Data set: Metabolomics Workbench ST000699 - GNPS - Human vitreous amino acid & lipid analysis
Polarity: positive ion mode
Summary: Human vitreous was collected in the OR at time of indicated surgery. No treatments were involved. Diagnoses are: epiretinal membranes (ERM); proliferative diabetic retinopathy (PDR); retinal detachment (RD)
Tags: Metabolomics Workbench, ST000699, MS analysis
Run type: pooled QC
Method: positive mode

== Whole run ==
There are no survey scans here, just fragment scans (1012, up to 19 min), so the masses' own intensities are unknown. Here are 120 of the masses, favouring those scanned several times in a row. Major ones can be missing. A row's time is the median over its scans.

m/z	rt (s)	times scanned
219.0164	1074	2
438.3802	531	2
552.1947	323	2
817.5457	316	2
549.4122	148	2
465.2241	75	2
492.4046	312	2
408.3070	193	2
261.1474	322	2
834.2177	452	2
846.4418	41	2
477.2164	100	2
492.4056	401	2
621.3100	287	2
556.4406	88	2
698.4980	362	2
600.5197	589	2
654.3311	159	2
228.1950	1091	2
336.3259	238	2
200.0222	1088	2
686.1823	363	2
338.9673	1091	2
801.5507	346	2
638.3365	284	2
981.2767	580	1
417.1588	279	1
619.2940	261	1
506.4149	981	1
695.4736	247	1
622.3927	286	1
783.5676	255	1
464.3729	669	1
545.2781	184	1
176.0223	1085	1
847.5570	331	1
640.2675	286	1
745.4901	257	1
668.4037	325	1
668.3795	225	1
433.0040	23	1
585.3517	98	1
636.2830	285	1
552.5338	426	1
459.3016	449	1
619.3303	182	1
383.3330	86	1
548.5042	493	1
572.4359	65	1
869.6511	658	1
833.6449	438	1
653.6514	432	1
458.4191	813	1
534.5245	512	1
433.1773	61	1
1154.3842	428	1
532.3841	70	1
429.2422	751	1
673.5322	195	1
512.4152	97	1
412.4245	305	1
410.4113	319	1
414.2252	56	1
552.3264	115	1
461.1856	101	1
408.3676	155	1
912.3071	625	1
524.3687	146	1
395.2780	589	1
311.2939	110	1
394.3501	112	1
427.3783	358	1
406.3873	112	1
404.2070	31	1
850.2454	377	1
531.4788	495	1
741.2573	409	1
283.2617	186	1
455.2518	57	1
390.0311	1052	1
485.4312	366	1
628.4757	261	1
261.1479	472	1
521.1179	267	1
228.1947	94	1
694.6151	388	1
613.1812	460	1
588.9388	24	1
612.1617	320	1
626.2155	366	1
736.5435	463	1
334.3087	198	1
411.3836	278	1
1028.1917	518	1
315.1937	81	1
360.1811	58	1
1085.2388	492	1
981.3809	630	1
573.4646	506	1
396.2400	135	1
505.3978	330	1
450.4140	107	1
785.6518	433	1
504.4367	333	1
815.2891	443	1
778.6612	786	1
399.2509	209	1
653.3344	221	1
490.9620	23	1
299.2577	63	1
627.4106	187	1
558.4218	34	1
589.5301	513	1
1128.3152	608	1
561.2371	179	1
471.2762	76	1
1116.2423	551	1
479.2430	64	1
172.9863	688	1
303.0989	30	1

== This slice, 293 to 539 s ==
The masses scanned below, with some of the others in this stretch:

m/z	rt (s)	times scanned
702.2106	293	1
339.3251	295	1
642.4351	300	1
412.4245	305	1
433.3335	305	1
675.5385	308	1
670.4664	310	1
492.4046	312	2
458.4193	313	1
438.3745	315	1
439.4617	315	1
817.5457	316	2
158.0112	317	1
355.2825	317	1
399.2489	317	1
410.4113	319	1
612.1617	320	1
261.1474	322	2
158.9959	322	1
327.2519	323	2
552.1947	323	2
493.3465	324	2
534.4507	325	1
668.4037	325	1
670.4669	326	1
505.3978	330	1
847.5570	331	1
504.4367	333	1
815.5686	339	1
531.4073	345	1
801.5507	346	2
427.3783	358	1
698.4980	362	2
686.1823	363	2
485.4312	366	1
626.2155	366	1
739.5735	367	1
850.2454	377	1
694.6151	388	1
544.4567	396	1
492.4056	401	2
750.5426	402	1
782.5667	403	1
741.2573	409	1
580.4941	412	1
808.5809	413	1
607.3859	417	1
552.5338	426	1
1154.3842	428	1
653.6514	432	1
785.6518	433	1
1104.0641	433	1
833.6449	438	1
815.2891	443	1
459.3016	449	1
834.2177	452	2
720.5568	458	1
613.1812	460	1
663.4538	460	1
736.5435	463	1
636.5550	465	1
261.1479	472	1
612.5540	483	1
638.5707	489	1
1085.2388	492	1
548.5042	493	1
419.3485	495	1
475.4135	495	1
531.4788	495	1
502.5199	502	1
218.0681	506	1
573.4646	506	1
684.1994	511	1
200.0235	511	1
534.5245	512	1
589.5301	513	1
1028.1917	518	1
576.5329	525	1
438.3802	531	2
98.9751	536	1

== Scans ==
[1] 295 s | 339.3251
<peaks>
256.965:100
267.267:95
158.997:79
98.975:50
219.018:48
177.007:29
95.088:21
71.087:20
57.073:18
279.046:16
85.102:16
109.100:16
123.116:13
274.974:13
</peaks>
Small ions: 85.102 C6H13+.

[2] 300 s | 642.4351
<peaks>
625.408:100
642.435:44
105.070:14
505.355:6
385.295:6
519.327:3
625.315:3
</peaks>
Tentative composition C38H60NO7+.
Peaks:
  m/z 105.070 C8H9+
  m/z 385.295 C22H41O5+
  m/z 625.408 C38H57O7+ (NH3 lost)
  m/z 642.435 C38H60NO7+ precursor
Candidates for C38H56O7 [M+NH4]+, with the chance of each:
  CCCCCCCCCCCCCCCC(=O)OCC(O)C1OC(c2ccc(C)cc2)OC2COC(c3ccc(C)cc3)OC21 (in silico) 10%
  something else 90%

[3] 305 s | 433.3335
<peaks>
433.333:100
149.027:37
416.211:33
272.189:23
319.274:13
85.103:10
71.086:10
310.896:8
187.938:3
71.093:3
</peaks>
Tentative composition C27H45O4+. This scan alone may not settle the call.

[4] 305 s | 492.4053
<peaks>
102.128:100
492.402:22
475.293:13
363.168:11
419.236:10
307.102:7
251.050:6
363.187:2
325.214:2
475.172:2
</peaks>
Ranked ion formulas (unconfirmed): C30H54NO4+, score 0.56. The first would be C30H53NO4 as [M+H]+. Small ions: 102.128 C6H16N+.

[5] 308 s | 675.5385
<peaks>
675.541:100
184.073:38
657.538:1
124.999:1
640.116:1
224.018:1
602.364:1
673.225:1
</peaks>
Ion C37H76N2O6P+, likely [M+H]+ of C37H75N2O6P; structure open.
Peaks:
  m/z 184.073 C5H15NO4P+
  m/z 675.541 C37H76N2O6P+ precursor

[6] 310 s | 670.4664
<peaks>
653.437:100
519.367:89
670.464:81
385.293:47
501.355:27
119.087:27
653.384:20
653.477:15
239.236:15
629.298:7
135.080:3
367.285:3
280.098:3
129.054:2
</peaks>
Tentative composition C40H64NO7+.
Peaks:
  m/z 239.236 C16H31O+
  m/z 385.293 C22H41O5+
  m/z 501.355 C31H49O5+
  m/z 519.367 C31H51O6+
  m/z 653.437 C40H61O7+ (NH3 lost)
  m/z 670.464 C40H64NO7+ precursor

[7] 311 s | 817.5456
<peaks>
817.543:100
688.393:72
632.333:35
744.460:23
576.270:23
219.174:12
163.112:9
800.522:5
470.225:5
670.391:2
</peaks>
Tentative composition C48H73N4O7+. This scan alone may not settle the call.
Peaks:
  m/z 163.112 C11H15O+
  m/z 219.174 C15H23O+
  m/z 576.270 C32H38N3O7+
  m/z 632.333 C36H46N3O7+
  m/z 688.393 C40H54N3O7+
  m/z 744.460 C44H62N3O7+ (C4H11N lost)
  m/z 800.522 C48H70N3O7+ (NH3 lost)
  m/z 817.543 C48H73N4O7+ precursor

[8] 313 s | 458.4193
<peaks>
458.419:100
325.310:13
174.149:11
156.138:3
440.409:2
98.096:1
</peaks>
Ion C27H56NO4+, likely [M+H]+ of C27H55NO4; structure open. Likely class: Fatty Acyls.
Peaks:
  m/z 98.096 C6H12N+
  m/z 156.138 C9H18NO+
  m/z 174.149 C9H20NO2+
  m/z 325.310 C21H41O2+
  m/z 440.409 C27H54NO3+ (H2O lost)
  m/z 458.419 C27H56NO4+ precursor
Candidates for C27H55NO4 [M+H]+, with the chance of each:
  CCCCCCCCCCCCCCCCCC(=O)OC(C)CN(CC(C)O)CC(C)O (in silico) 10%
  something else 90%

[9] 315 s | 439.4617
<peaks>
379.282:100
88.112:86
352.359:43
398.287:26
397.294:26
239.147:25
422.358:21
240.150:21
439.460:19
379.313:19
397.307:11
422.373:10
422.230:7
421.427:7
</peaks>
Ion C28H59N2O+, likely [M]+ of C28H59N2O; structure open.

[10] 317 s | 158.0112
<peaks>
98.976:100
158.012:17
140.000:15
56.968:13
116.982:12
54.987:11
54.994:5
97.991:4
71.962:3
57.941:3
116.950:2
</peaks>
Reads as inorganic or metal-containing ion.

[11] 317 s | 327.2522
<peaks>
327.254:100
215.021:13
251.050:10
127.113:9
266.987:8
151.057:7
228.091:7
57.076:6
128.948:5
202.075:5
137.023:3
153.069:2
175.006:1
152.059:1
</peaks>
Tentative composition C19H35O4+. This scan alone may not settle the call.

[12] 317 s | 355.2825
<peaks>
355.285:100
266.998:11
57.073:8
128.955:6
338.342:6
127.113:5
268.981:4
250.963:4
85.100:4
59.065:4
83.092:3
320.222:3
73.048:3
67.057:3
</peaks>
Tentative composition C21H39O4+. This scan alone may not settle the call.

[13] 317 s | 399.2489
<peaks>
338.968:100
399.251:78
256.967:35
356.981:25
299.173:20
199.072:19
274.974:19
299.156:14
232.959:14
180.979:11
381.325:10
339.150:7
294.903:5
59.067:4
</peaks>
Tentative composition C18H40O7P+. Some main peaks are unassigned, so the spectrum may be mixed.

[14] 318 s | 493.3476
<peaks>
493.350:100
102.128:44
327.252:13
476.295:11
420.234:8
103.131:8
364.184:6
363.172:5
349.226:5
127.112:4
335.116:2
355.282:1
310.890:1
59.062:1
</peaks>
Ion formula C27H50NaO6+; adduct and structure open.

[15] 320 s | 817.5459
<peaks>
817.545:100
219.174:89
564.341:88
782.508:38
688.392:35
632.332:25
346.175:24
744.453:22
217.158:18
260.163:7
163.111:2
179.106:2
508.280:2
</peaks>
Ion C48H73N4O7+, likely [M+NH4]+ of C48H69N3O7; structure open. Likely class: Benzene and substituted derivatives.
Peaks:
  m/z 219.174 C15H23O+
  m/z 260.163 C16H22NO2+
  m/z 346.175 C18H24N3O4+
  m/z 564.341 C33H46N3O5+
  m/z 632.332 C36H46N3O7+
  m/z 688.392 C40H54N3O7+
  m/z 782.508 C48H68N3O6+ (H2O + NH3 lost)
  m/z 817.545 C48H73N4O7+ precursor
Candidates for C48H69N3O7 [M+NH4]+, with the chance of each:
  CC(C)(C)c1cc(Cn2c(=O)n(Cc3cc(C(C)(C)C)c(O)c(C(C)(C)C)c3)c(=O)n(C(O)c3cc(C(C)(C)C)c(O)c(C(C)(C)C)c3)c2=O)cc(C(C)(C)C)c1O (in silico) 12%
  CC(C)(C)c1cc(Cn2c(=O)n(Cc3cc(C(C)(C)C)c(O)c(C(C)(C)C)c3)c(=O)n(Cc3cc(C(C)(C)C)c(O)c(C(C)(C)CO)c3)c2=O)cc(C(C)(C)C)c1O (in silico) 4%
  something else 84%

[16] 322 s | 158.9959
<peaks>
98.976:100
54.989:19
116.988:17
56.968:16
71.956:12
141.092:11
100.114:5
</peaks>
Reads as inorganic or metal-containing ion.

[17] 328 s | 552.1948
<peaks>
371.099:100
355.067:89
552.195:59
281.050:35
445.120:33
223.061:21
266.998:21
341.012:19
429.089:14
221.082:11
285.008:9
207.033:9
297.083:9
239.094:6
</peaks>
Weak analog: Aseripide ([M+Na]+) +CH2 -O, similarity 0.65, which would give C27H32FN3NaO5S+.

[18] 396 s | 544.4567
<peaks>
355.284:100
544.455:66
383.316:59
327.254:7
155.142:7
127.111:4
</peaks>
Ion formula C31H62NO6+; adduct and structure open. Likely class: Glycerolipids.
Peaks:
  m/z 155.142 C10H19O+
  m/z 327.254 C19H35O4+
  m/z 355.284 C21H39O4+
  m/z 383.316 C23H43O4+
  m/z 544.455 C31H62NO6+ precursor

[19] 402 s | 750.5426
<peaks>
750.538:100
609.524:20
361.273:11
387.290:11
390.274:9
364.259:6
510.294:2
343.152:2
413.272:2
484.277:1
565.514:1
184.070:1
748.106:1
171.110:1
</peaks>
Ion formula C43H77NO7P+; adduct and structure open.
Peaks:
  m/z 361.273 C23H37O3+
  m/z 364.259 C22H36O4+•
  m/z 387.290 C25H39O3+
  m/z 390.274 C20H41NO4P+
  m/z 609.524 C41H69O3+
  m/z 750.538 C43H77NO7P+ precursor

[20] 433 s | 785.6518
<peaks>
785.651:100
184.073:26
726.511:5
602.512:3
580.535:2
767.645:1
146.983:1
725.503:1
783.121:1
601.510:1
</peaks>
[M+H]+ of SM 40:2;O2, C45H89N2O6P.
Peaks:
  m/z 184.073 C5H15NO4P+
  m/z 767.645 C45H88N2O5P+ (H2O lost)
  m/z 785.651 C45H90N2O6P+ precursor

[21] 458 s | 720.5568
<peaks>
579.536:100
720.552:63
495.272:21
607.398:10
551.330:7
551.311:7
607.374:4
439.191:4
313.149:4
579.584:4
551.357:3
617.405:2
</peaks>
PE 34:0, C39H78NO8P, [M+H]+; phosphatidylethanolamine by its class-specific fragments.
Peaks:
  m/z 579.536 C37H71O4+
  m/z 720.552 C39H79NO8P+ precursor

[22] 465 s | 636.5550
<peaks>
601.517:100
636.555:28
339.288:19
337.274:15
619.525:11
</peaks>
Ion C39H74NO5+, likely [M+NH4]+ of C39H70O5; structure open. Likely class: Glycerolipids.
Peaks:
  m/z 337.274 C21H37O3+
  m/z 339.288 C21H39O3+
  m/z 601.517 C39H69O4+ (H2O + NH3 lost)
  m/z 636.555 C39H74NO5+ precursor

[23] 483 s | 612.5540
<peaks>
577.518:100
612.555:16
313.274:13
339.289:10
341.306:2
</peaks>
Ion C37H74NO5+, likely [M+NH4]+ of C37H70O5; structure open.
Peaks:
  m/z 313.274 C19H37O3+
  m/z 339.289 C21H39O3+
  m/z 577.518 C37H69O4+ (H2O + NH3 lost)
  m/z 612.555 C37H74NO5+ precursor

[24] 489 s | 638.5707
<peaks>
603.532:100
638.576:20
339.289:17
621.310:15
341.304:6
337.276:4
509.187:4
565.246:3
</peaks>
Ion C39H76NO5+, likely [M+NH4]+ of C39H72O5; structure open. Likely class: Glycerolipids.
Peaks:
  m/z 339.289 C21H39O3+
  m/z 341.304 C21H41O3+
  m/z 603.532 C39H71O4+ (H2O + NH3 lost)
  m/z 638.576 C39H76NO5+ precursor

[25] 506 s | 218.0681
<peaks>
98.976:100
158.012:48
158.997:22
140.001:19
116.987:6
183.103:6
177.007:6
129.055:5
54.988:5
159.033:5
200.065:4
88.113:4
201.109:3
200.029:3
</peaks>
Probably not a sample metabolite as such: calcium adduct ion, CaC7H16NO4+.

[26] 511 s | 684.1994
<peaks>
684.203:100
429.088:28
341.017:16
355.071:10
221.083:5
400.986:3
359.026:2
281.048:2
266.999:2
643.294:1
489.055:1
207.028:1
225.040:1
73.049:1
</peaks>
Reads as siloxane background ion.

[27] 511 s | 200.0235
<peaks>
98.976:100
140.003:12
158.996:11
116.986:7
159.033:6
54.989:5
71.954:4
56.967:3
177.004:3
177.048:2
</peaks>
Probably not a sample metabolite as such: calcium adduct ion, CaC6H10NO4+.

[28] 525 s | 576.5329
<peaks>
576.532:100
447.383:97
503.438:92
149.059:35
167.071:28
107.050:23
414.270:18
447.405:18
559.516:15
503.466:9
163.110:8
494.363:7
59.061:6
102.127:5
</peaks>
Tentatively icosyl 3-(3,5-ditert-butyl-4-hydroxyphenyl)propanoate, CCCCCCCCCCCCCCCCCCCCOC(=O)CCc1cc(C(C)(C)C)c(O)c(C(C)(C)C)c1 or a related isomer (C37H66O3, [M+NH4]+). Likely class: Fatty Acyls.
Peaks:
  m/z 107.050 C7H7O+
  m/z 149.059 C9H9O2+
  m/z 167.071 C9H11O3+
  m/z 447.383 C29H51O3+
  m/z 447.405 C29H53NO2+•
  m/z 576.532 C37H70NO3+ precursor

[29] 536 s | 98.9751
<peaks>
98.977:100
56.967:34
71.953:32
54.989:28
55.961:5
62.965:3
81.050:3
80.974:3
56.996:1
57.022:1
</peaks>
Reads as inorganic or metal-containing ion.

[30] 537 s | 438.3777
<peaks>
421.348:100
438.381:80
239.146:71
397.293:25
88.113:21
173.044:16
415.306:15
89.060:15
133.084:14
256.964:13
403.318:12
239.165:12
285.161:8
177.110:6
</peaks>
Tentative composition C23H52NO6+. The call may need more than this one scan.

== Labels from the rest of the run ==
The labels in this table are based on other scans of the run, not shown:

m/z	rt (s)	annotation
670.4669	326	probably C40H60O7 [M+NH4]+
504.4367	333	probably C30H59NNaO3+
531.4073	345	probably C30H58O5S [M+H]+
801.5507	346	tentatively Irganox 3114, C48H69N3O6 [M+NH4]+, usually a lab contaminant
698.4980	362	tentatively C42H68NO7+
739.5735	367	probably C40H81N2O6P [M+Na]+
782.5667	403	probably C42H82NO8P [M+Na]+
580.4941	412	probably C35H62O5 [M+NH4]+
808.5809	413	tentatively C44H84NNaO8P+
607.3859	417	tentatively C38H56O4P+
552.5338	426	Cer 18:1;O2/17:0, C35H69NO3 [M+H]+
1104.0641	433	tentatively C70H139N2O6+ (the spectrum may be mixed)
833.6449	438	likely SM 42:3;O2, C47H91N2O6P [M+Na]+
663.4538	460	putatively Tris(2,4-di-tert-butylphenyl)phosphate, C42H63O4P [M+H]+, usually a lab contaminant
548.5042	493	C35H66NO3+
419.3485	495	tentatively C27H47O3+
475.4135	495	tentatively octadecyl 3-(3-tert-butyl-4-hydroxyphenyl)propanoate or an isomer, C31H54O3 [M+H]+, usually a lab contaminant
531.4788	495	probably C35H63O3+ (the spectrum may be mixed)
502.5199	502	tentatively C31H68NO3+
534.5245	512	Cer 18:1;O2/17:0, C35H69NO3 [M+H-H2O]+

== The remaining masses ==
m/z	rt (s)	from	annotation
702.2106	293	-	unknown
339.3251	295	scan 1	unknown
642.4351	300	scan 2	tentatively C38H60NO7+
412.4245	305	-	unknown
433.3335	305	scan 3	tentatively C27H45O4+
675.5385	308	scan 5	probably C37H75N2O6P [M+H]+
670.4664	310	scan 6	tentatively C40H64NO7+
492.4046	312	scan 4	unknown
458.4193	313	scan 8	probably C27H55NO4 [M+H]+
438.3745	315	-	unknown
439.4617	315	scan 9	probably C28H59N2O [M]+
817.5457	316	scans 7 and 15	probably C48H69N3O7 [M+NH4]+
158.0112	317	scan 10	probably an inorganic or metal-containing ion
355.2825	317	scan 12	tentatively C21H39O4+
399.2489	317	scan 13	tentatively C18H40O7P+ (the spectrum may be mixed)
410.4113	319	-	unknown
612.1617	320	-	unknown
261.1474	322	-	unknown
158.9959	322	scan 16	probably an inorganic or metal-containing ion
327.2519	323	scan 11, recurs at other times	tentatively C19H35O4+ (perhaps background, or a peak's tail)
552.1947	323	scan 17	unknown
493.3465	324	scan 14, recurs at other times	probably C27H50NaO6+ (perhaps background, or a peak's tail)
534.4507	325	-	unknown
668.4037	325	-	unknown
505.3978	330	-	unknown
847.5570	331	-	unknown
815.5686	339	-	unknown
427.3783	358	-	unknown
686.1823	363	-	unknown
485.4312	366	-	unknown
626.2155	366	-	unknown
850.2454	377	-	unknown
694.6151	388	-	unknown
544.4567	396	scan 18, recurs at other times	C31H62NO6+ (perhaps background, or a peak's tail)
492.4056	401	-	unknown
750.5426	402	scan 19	C43H77NO7P+
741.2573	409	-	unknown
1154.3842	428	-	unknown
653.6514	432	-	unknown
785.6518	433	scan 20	SM 40:2;O2, C45H89N2O6P [M+H]+
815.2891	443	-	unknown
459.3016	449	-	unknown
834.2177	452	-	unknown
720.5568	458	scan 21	PE 34:0, C39H78NO8P [M+H]+
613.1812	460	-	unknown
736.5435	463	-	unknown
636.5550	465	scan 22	probably C39H70O5 [M+NH4]+
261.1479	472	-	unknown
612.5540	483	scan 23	probably C37H70O5 [M+NH4]+
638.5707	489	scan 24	probably C39H72O5 [M+NH4]+
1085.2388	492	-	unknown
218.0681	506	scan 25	probably a calcium adduct ion
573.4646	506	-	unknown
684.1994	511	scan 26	probably a siloxane background ion
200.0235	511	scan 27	probably a calcium adduct ion
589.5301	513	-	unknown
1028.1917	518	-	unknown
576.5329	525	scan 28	tentatively icosyl 3-(3,5-ditert-butyl-4-hydroxyphenyl)propanoate or an isomer, C37H66O3 [M+NH4]+, usually a lab contaminant
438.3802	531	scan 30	tentatively C23H52NO6+
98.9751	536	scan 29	probably an inorganic or metal-containing ion